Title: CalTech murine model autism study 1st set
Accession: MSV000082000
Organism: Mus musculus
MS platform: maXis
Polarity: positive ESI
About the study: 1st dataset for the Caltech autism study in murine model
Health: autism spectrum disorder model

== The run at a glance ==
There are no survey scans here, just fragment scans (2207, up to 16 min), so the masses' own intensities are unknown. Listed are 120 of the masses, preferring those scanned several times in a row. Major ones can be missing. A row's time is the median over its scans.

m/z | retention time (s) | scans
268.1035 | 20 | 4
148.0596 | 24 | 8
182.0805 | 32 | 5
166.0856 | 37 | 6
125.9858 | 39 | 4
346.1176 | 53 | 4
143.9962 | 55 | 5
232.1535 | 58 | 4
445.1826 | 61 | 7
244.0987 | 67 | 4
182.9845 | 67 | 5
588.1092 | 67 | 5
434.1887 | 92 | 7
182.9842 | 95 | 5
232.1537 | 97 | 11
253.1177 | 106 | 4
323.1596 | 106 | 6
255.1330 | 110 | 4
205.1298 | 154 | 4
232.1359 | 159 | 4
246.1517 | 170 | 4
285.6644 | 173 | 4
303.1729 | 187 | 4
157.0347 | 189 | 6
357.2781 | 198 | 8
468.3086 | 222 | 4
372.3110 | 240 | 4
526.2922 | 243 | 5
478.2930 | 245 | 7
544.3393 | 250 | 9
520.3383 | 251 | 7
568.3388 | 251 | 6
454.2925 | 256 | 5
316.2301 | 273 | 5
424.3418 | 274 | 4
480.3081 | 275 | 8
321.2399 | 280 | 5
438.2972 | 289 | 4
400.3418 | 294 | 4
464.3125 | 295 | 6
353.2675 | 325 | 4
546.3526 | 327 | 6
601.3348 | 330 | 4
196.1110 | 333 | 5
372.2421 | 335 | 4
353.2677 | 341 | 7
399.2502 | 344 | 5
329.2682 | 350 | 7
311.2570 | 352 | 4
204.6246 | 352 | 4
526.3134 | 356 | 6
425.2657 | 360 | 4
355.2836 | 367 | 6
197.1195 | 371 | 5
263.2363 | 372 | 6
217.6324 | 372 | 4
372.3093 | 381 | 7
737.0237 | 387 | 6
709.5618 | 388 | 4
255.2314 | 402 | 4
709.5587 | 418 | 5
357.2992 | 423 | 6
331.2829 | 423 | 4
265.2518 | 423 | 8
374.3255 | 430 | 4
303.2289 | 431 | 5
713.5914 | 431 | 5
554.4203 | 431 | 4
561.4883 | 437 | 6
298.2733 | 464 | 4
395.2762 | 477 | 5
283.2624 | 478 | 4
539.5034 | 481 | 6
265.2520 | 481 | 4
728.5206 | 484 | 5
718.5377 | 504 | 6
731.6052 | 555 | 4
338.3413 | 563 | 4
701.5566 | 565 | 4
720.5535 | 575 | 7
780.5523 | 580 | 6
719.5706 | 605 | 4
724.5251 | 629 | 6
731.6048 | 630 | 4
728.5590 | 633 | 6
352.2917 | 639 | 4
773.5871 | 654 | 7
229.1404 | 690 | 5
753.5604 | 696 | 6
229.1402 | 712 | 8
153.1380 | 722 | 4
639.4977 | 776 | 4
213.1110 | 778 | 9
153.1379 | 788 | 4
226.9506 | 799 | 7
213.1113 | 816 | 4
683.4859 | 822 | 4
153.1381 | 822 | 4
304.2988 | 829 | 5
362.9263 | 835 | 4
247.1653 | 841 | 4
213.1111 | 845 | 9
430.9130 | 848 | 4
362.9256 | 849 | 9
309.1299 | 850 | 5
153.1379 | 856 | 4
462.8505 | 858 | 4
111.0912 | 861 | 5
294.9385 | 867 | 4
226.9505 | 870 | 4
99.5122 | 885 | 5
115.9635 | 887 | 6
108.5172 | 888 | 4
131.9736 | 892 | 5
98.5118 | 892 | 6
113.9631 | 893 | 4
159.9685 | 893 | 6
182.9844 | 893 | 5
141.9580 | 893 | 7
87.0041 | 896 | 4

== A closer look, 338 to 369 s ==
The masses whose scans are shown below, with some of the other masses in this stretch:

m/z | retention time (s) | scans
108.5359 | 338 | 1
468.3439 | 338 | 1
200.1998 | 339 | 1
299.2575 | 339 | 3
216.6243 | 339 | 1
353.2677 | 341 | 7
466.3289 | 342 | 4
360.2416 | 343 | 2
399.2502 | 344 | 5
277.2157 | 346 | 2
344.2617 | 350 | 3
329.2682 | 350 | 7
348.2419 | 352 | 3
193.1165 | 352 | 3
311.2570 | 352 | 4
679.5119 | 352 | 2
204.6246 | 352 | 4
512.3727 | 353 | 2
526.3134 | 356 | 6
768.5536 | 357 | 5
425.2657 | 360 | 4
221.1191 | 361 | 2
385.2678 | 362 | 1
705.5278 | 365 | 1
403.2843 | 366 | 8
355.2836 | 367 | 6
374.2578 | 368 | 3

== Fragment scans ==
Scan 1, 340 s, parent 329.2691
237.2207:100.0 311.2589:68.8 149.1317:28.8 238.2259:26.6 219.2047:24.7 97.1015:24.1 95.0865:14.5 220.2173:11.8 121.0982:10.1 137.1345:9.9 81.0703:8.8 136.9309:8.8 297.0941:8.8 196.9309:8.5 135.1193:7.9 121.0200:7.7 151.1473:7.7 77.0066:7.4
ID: A weak lead: MG 16:1, C19H36O4, [M+H]+.
Peaks: 81.0703 C6H9+; 97.1015 C7H13+; 149.1317 C11H17+; 151.1473 C11H19+; 237.2207 C16H29O+; 311.2589 C19H35O3+

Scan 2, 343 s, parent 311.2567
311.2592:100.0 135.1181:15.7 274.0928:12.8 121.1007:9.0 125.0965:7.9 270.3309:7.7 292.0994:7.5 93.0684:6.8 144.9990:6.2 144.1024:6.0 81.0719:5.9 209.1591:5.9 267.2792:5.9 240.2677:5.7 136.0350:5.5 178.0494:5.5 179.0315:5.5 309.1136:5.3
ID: Best ion formula, uncertain: C19H35O3+.

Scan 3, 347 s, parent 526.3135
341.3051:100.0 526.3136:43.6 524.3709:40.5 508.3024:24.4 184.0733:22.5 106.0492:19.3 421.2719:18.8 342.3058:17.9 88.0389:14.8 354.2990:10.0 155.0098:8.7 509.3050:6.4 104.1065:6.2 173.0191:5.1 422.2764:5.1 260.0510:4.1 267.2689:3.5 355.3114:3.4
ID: [M+H]+ of LPS 18:0, C24H48NO9P.
Peaks: 88.0389 C3H6NO2+; 104.1065 C5H14NO+; 106.0492 C3H8NO3+; 155.0098 C3H8O5P+; 173.0191 C3H10O6P+; 184.0733 C5H15NO4P+; 260.0510 C6H15NO8P+; 341.3051 C21H41O3+; 354.2990 C21H40NO3+; 421.2719 C21H42O6P+; 508.3024 C24H47NO8P+; 526.3136 C24H49NO9P+ (precursor)

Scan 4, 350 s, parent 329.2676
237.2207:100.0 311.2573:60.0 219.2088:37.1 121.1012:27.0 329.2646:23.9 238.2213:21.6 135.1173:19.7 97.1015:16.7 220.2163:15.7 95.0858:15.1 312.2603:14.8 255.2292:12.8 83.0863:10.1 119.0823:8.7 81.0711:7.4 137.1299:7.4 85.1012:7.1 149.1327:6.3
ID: The ion is C19H37O4+.
Peaks: 85.1012 C6H13+; 95.0858 C7H11+; 97.1015 C7H13+; 121.1012 C9H13+; 135.1173 C10H15+; 149.1327 C11H17+; 219.2088 C16H27+; 237.2207 C16H29O+; 255.2292 C16H31O2+; 311.2573 C19H35O3+; 329.2646 C19H37O4+ (precursor)

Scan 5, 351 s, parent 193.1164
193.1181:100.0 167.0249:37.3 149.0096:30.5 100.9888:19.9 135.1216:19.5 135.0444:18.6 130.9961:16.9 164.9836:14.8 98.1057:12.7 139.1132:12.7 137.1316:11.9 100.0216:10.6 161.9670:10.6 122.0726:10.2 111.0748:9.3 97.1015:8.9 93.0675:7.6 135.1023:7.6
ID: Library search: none. No formula scored well.

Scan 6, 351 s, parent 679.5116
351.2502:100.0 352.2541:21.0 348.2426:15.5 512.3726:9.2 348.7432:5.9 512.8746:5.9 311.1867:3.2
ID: Appears at about the same time as scan 1, and the two masses fit one molecule, C19H36O4, as [M+H]+ there and [2M+Na]+ here. Probably MG 16:1, C19H36O4, as [2M+Na]+. This ion alone may not settle the call.

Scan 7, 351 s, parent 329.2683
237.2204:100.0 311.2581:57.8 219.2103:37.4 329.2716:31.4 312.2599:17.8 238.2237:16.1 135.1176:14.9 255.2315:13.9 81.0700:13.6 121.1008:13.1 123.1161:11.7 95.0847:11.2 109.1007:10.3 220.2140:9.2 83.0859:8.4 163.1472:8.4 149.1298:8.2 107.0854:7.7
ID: Appears at about the same time as scan 6, and the two masses fit one molecule, C19H36O4, as [2M+Na]+ there and [M+H]+ here. That would make the ion C19H37O4+.
Peaks: 81.0700 C6H9+; 83.0859 C6H11+; 95.0847 C7H11+; 107.0854 C8H11+; 109.1007 C8H13+; 121.1008 C9H13+; 123.1161 C9H15+; 163.1472 C12H19+; 219.2103 C16H27+; 237.2204 C16H29O+; 255.2315 C16H31O2+; 311.2581 C19H35O3+

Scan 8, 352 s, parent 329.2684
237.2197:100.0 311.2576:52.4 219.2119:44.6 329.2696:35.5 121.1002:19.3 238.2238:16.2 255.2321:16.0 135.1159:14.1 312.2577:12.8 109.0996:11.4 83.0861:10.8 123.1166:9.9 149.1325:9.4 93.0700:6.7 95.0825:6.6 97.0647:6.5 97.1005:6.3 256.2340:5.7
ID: Elutes with scan 6, and the two masses fit one molecule, C19H36O4, as [2M+Na]+ there and [M+H]+ here. The ion is then C19H37O4+.
Peaks: 83.0861 C6H11+; 93.0700 C7H9+; 97.0647 C6H9O+; 97.1005 C7H13+; 109.0996 C8H13+; 121.1002 C9H13+; 123.1166 C9H15+; 135.1159 C10H15+; 149.1325 C11H17+; 237.2197 C16H29O+; 255.2321 C16H31O2+; 311.2576 C19H35O3+; 329.2696 C19H37O4+ (precursor)

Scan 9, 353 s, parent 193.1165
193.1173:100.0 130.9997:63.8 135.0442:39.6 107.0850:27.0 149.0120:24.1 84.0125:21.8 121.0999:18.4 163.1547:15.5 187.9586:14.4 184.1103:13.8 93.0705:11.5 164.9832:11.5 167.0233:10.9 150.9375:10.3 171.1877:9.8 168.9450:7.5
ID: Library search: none. No formula scored well.

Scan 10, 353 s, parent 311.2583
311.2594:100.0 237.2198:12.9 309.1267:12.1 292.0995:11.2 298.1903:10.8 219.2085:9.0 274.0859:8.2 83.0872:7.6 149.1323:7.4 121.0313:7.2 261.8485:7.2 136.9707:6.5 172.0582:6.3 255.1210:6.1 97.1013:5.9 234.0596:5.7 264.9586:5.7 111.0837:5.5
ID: Elutes with scan 6, and the two masses fit one molecule, C19H36O4, as [2M+Na]+ there and [M+H-H2O]+ here. Without that clue: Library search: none. No formula scored well. Small ions: 149.1323 C11H17+, 97.1013 C7H13+.

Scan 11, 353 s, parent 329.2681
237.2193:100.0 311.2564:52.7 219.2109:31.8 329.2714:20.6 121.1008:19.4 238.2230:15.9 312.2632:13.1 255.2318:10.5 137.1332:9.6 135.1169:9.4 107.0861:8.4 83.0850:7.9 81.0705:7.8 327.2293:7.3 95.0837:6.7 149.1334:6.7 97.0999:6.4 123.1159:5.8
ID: Appears at about the same time as scan 6, and the two masses fit one molecule, C19H36O4, as [2M+Na]+ there and [M+H]+ here. So this ion is probably C19H37O4+.
Peaks: 81.0705 C6H9+; 83.0850 C6H11+; 97.0999 C7H13+; 107.0861 C8H11+; 121.1008 C9H13+; 123.1159 C9H15+; 135.1169 C10H15+; 219.2109 C16H27+; 237.2193 C16H29O+; 255.2318 C16H31O2+; 311.2564 C19H35O3+

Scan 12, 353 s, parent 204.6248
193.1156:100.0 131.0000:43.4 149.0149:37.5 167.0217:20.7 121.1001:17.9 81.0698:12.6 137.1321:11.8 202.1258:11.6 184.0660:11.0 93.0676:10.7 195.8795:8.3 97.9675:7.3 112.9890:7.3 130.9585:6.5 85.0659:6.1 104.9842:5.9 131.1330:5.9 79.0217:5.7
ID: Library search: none. No formula scored well.

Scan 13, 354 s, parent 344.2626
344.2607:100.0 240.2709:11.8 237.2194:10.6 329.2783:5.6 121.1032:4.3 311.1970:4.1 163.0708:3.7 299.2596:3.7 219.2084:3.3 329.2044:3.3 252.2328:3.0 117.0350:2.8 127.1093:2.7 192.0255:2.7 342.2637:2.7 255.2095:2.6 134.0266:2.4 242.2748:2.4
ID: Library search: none. No formula scored well.

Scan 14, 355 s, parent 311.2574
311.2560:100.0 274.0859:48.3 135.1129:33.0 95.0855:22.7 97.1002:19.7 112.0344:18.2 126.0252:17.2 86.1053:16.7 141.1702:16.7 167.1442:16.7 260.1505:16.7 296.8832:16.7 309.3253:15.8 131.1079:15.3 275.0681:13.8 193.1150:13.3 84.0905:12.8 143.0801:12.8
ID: Elutes with scan 6, and the two masses fit one molecule, C19H36O4, as [2M+Na]+ there and [M+H-H2O]+ here. So this ion is probably C19H35O3+.

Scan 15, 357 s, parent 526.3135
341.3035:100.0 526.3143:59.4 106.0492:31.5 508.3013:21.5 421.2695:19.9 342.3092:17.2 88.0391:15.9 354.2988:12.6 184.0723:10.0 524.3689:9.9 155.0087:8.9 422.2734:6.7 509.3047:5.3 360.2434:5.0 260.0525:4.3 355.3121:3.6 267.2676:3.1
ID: [M+H]+ of LPS 18:0, C24H48NO9P.
Peaks: 88.0391 C3H6NO2+; 106.0492 C3H8NO3+; 155.0087 C3H8O5P+; 184.0723 C5H15NO4P+; 341.3035 C21H41O3+; 354.2988 C21H40NO3+; 421.2695 C21H42O6P+; 508.3013 C24H47NO8P+; 526.3143 C24H49NO9P+ (precursor)

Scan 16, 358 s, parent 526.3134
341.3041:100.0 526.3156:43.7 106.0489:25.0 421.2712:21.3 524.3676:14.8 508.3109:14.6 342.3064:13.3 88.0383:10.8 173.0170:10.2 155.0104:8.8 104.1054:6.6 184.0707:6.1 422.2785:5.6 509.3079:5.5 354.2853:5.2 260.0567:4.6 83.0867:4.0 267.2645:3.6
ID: [M+H]+ of LPS 18:0, C24H48NO9P.
Peaks: 88.0383 C3H6NO2+; 104.1054 C5H14NO+; 106.0489 C3H8NO3+; 155.0104 C3H8O5P+; 341.3041 C21H41O3+; 421.2712 C21H42O6P+; 526.3156 C24H49NO9P+ (precursor)

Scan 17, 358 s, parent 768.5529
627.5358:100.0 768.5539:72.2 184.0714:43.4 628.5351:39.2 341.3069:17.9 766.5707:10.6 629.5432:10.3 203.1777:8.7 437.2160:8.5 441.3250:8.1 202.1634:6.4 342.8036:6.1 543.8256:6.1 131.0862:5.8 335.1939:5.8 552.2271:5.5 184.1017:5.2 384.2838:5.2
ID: The ion is C43H79NO8P+.
Peaks: 184.0714 C5H15NO4P+; 203.1777 C15H23+; 341.3069 C24H39N+•; 384.2838 C18H43NO5P+; 627.5358 C41H71O4+; 768.5539 C43H79NO8P+ (precursor)

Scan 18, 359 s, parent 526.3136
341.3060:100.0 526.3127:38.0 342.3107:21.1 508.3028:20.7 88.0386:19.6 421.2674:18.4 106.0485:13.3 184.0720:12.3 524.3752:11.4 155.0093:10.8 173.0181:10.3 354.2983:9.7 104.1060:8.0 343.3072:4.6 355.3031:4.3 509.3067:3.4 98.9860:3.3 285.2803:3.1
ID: Probably LPS 18:0, C24H48NO9P, as [M+H]+.
Peaks: 88.0386 C3H6NO2+; 104.1060 C5H14NO+; 106.0485 C3H8NO3+; 155.0093 C3H8O5P+; 184.0720 C5H15NO4P+; 341.3060 C21H41O3+; 354.2983 C21H40NO3+; 421.2674 C21H42O6P+; 508.3028 C24H47NO8P+; 526.3127 C24H49NO9P+ (precursor)

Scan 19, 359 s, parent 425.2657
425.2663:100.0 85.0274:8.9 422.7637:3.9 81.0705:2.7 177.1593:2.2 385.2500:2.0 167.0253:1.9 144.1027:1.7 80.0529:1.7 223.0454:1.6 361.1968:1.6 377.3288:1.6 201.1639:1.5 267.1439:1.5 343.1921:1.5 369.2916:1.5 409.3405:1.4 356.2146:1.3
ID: Best ion formula, uncertain: C25H38NaO4+. This ion alone may not settle the call.

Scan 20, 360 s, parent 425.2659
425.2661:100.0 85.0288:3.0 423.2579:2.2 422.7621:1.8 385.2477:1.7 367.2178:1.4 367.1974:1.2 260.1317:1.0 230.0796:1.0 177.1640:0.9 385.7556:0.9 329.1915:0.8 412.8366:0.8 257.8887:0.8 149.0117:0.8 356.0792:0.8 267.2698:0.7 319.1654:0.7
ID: Best ion formula, uncertain: C25H38NaO4+. This ion alone may not settle the call.

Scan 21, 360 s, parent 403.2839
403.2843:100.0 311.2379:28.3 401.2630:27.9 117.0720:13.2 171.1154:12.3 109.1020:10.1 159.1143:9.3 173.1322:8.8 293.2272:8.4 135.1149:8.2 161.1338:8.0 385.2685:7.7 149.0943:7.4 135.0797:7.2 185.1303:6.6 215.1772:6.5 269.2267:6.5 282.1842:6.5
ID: Best ion formula, uncertain: C25H39O4+. A better scan would help confirm this.

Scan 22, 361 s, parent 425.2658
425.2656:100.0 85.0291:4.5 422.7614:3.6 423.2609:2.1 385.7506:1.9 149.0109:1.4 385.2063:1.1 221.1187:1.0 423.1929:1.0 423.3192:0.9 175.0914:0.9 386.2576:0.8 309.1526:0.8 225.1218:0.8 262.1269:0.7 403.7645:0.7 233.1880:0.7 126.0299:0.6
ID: Best ion formula, uncertain: C25H38NaO4+. This ion alone may not settle the call.

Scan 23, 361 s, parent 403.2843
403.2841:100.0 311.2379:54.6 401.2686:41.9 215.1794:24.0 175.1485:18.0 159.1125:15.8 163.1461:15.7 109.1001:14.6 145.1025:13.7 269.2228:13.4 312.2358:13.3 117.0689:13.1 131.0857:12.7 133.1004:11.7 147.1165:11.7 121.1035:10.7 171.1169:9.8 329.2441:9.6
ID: Best ion formula, uncertain: C25H39O4+.

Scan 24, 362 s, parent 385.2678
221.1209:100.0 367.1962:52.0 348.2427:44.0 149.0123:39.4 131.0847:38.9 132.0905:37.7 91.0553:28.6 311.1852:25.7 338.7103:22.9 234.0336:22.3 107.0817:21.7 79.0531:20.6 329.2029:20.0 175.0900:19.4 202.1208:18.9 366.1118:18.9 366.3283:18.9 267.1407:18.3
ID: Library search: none. No formula scored well. Precursor loses C4H8 to 329.2029. Small ions: 131.0847 C10H11+.

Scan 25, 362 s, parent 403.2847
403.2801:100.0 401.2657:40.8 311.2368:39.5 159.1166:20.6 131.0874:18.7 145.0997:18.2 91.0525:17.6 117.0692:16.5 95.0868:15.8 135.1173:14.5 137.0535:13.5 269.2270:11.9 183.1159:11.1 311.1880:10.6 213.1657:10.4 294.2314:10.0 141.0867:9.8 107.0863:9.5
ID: Best ion formula, uncertain: C25H39O4+.

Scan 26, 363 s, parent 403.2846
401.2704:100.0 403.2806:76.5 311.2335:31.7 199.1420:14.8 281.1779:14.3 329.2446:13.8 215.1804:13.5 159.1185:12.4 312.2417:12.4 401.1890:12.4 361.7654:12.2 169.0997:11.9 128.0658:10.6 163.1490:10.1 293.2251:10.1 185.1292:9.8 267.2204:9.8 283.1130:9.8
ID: Best ion formula, uncertain: C25H39O4+. A better scan would help confirm this.

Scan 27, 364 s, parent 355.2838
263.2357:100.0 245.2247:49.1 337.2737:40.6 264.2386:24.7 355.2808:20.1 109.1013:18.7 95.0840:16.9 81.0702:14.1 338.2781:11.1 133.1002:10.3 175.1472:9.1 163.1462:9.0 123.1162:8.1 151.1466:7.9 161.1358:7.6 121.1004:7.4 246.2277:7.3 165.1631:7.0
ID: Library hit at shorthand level: MG 18:2 | C21H38O4 | [M+H]+.
Peaks: 81.0702 C6H9+; 95.0840 C7H11+; 109.1013 C8H13+; 121.1004 C9H13+; 123.1162 C9H15+; 133.1002 C10H13+; 151.1466 C11H19+; 165.1631 C12H21+; 175.1472 C13H19+; 245.2247 C18H29+; 263.2357 C18H31O+; 337.2737 C21H37O3+; 355.2808 C21H39O4+ (precursor)

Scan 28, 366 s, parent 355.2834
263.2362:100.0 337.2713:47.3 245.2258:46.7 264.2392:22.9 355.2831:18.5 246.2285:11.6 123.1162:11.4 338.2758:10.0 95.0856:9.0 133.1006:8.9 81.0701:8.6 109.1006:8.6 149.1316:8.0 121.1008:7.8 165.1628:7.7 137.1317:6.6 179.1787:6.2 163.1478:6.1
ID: MG 18:2, C21H38O4, [M+H]+ (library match).
Peaks: 81.0701 C6H9+; 95.0856 C7H11+; 109.1006 C8H13+; 121.1008 C9H13+; 123.1162 C9H15+; 133.1006 C10H13+; 137.1317 C10H17+; 149.1316 C11H17+; 163.1478 C12H19+; 165.1628 C12H21+; 179.1787 C13H23+; 245.2258 C18H29+; 263.2362 C18H31O+; 337.2713 C21H37O3+; 355.2831 C21H39O4+ (precursor)

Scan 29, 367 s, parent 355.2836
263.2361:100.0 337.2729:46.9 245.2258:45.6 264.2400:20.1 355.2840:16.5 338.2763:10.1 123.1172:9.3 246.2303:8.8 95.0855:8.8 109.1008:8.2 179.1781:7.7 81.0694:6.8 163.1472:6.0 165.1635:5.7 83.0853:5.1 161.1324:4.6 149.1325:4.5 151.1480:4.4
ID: MG 18:2, C21H38O4, [M+H]+ (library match).
Peaks: 81.0694 C6H9+; 83.0853 C6H11+; 95.0855 C7H11+; 109.1008 C8H13+; 123.1172 C9H15+; 149.1325 C11H17+; 151.1480 C11H19+; 161.1324 C12H17+; 163.1472 C12H19+; 165.1635 C12H21+; 179.1781 C13H23+; 245.2258 C18H29+; 263.2361 C18H31O+; 337.2729 C21H37O3+; 355.2840 C21H39O4+ (precursor)

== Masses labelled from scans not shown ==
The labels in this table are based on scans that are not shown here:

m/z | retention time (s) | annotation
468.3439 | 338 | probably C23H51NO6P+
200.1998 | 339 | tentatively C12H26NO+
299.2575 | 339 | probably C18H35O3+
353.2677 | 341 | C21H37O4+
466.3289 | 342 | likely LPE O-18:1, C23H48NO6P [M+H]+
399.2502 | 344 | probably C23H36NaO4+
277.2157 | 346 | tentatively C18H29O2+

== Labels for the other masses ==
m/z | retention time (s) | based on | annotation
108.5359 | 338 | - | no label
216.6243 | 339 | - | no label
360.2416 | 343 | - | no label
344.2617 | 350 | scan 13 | no label
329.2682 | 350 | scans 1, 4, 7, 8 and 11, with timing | probably [M+H]+ of the molecule that gives 679.5119 (likely MG 16:1)
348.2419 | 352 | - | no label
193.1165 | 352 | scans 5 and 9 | no label
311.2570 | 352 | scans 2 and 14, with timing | probably [M+H-H2O]+ of the molecule that gives 679.5119 (likely MG 16:1)
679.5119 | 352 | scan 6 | likely MG 16:1, C19H36O4 [2M+Na]+
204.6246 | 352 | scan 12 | no label
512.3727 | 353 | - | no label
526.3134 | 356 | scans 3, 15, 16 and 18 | LPS 18:0, C24H48NO9P [M+H]+
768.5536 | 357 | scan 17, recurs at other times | C43H79NO8P+ (perhaps background, or a peak's tail)
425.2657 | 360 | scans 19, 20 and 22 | tentatively C25H38NaO4+
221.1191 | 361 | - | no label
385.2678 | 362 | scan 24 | no label
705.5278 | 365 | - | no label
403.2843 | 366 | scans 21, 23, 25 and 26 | tentatively C25H39O4+
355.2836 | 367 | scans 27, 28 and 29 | putatively MG 18:2, C21H38O4 [M+H]+
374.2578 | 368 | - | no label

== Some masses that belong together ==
- At 352 s, 3 masses probably come from one molecule, likely MG 16:1 (C19H36O4): 679.5119 [2M+Na]+, 329.2682 [M+H]+ and 311.2570 [M+H-H2O]+.